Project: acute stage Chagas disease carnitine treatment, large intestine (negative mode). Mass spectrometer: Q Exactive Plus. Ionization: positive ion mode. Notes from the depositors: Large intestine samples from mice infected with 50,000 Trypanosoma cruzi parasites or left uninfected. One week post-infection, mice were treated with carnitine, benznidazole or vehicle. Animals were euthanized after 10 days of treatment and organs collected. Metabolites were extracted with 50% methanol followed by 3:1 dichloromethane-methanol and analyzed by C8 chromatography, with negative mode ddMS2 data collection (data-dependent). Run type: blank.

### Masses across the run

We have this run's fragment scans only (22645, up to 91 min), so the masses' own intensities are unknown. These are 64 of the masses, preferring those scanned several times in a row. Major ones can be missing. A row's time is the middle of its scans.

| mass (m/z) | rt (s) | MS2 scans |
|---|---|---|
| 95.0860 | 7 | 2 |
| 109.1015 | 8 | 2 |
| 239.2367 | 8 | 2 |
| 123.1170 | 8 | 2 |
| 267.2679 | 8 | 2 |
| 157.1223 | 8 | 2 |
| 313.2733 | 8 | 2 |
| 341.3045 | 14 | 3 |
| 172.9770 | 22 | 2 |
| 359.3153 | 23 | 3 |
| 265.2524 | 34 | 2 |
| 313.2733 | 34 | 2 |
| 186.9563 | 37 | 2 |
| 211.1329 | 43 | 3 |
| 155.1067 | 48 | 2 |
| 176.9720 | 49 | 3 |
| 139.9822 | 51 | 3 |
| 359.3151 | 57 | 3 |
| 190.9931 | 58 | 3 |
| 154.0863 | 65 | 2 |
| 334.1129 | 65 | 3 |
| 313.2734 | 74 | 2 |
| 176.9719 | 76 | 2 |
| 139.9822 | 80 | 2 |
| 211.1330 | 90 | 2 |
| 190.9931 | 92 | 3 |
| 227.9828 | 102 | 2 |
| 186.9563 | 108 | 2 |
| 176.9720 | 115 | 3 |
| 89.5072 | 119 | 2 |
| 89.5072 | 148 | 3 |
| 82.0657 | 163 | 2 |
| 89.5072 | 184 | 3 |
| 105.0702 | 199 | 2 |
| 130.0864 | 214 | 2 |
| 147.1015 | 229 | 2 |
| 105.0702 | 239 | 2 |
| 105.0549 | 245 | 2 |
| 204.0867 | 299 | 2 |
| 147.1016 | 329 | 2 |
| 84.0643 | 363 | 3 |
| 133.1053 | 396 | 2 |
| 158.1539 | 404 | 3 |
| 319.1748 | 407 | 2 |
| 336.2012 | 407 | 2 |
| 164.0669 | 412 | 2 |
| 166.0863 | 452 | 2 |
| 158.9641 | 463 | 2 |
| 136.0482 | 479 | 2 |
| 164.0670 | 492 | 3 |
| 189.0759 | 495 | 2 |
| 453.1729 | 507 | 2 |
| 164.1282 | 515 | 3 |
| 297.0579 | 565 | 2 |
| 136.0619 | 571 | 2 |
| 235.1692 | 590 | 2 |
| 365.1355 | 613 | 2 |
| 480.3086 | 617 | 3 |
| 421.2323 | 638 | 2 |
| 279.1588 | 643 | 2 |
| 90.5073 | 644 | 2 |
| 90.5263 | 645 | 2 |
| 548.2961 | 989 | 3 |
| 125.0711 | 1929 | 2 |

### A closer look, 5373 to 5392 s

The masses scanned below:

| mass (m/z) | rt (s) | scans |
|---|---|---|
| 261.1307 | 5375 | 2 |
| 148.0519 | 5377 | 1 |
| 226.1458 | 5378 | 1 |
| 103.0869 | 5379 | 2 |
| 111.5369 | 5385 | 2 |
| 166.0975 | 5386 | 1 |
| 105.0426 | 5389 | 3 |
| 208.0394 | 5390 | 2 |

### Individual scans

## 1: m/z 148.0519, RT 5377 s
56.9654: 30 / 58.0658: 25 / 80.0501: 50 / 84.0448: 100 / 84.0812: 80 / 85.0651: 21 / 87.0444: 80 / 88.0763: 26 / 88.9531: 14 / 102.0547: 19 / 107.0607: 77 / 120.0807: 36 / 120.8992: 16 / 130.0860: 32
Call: Small ions: 85.0651 C5H9O+, 84.0812 C5H10N+, 84.0448 C4H6NO+. Formula: undetermined. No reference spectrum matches.

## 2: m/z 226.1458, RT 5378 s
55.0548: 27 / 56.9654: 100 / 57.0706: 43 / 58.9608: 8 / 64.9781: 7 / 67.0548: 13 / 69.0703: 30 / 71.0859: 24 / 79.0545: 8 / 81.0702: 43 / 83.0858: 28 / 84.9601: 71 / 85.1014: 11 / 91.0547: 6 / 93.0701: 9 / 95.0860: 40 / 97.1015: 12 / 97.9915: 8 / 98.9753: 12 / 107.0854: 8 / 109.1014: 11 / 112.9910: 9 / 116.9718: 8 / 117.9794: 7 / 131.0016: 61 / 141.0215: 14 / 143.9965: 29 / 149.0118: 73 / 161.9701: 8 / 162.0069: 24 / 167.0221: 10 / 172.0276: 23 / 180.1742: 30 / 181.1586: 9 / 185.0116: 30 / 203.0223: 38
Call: Small ions: 109.1014 C8H13+, 97.1015 C7H13+, 93.0701 C7H9+, 91.0547 C7H7+, 85.1014 C6H13+, 83.0858 C6H11+, 81.0702 C6H9+, 79.0545 C6H7+, 71.0859 C5H11+, 69.0703 C5H9+. Formula: undetermined. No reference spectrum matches.

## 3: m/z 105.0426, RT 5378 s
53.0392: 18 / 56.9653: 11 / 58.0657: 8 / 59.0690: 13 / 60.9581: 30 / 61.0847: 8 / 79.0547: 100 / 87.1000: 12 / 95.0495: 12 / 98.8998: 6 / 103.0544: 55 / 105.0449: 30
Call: Formula: undetermined. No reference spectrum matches.

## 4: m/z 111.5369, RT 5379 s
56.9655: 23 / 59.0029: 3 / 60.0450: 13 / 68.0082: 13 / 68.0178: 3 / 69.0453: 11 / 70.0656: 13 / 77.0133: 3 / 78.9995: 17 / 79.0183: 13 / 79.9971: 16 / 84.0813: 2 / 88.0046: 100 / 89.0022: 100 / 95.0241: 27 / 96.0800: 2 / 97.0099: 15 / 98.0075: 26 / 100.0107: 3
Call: Formula: undetermined. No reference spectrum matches.

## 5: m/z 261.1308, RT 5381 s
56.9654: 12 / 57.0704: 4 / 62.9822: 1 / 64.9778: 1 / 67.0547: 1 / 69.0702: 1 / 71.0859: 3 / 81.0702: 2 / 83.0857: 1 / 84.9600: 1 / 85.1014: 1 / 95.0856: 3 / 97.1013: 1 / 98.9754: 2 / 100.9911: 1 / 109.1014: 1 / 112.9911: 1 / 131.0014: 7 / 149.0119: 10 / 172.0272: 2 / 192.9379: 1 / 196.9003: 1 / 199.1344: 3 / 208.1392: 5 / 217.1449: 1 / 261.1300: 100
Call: Tentative composition C10H22NaO6+. The call may need more than this one scan.

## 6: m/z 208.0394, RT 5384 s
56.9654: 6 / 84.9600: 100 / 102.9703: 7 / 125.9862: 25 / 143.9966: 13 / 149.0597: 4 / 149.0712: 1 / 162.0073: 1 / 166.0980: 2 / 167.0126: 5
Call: Likely inorganic or metal-containing ion.

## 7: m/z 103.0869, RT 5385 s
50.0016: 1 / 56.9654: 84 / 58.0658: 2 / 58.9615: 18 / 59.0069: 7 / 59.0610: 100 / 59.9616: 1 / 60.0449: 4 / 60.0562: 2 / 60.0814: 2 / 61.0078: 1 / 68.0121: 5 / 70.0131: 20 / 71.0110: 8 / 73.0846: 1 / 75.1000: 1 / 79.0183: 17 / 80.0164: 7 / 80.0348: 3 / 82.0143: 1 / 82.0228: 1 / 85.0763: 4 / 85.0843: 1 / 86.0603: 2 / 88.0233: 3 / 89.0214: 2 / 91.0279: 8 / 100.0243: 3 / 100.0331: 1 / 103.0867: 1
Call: Tentative composition C4H11N2O+. The call may need more than this one scan. Some main peaks are unassigned, so the spectrum may be mixed.

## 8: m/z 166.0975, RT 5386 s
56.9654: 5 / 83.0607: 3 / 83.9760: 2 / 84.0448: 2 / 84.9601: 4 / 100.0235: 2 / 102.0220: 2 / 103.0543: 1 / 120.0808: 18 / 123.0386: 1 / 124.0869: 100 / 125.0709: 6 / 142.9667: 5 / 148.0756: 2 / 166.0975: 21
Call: C8H12N3O+; most likely C8H11N3O as [M+H]+. No structure assigned. Class: Organonitrogen compounds.
Fragment ions: 124.0869 C6H10N3+ (C2H2O lost); 125.0709 C6H9N2O+ (C2H3N lost); 166.0975 C8H12N3O+ precursor

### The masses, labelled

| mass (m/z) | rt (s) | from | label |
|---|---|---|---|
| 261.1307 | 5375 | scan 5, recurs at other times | tentatively C10H22NaO6+ (perhaps background, or a peak's tail) |
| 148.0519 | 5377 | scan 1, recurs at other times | unknown (perhaps background, or a peak's tail) |
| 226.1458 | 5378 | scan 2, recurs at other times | unknown (perhaps background, or a peak's tail) |
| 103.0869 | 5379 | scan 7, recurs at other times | tentatively C4H11N2O+ (the spectrum may be mixed) (perhaps background, or a peak's tail) |
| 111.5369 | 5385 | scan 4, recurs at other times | unknown (perhaps background, or a peak's tail) |
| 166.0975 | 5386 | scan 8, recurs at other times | probably C8H11N3O [M+H]+ (perhaps background, or a peak's tail) |
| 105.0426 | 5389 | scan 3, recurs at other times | unknown (perhaps background, or a peak's tail) |
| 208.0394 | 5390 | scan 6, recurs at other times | probably an inorganic or metal-containing ion (perhaps background, or a peak's tail) |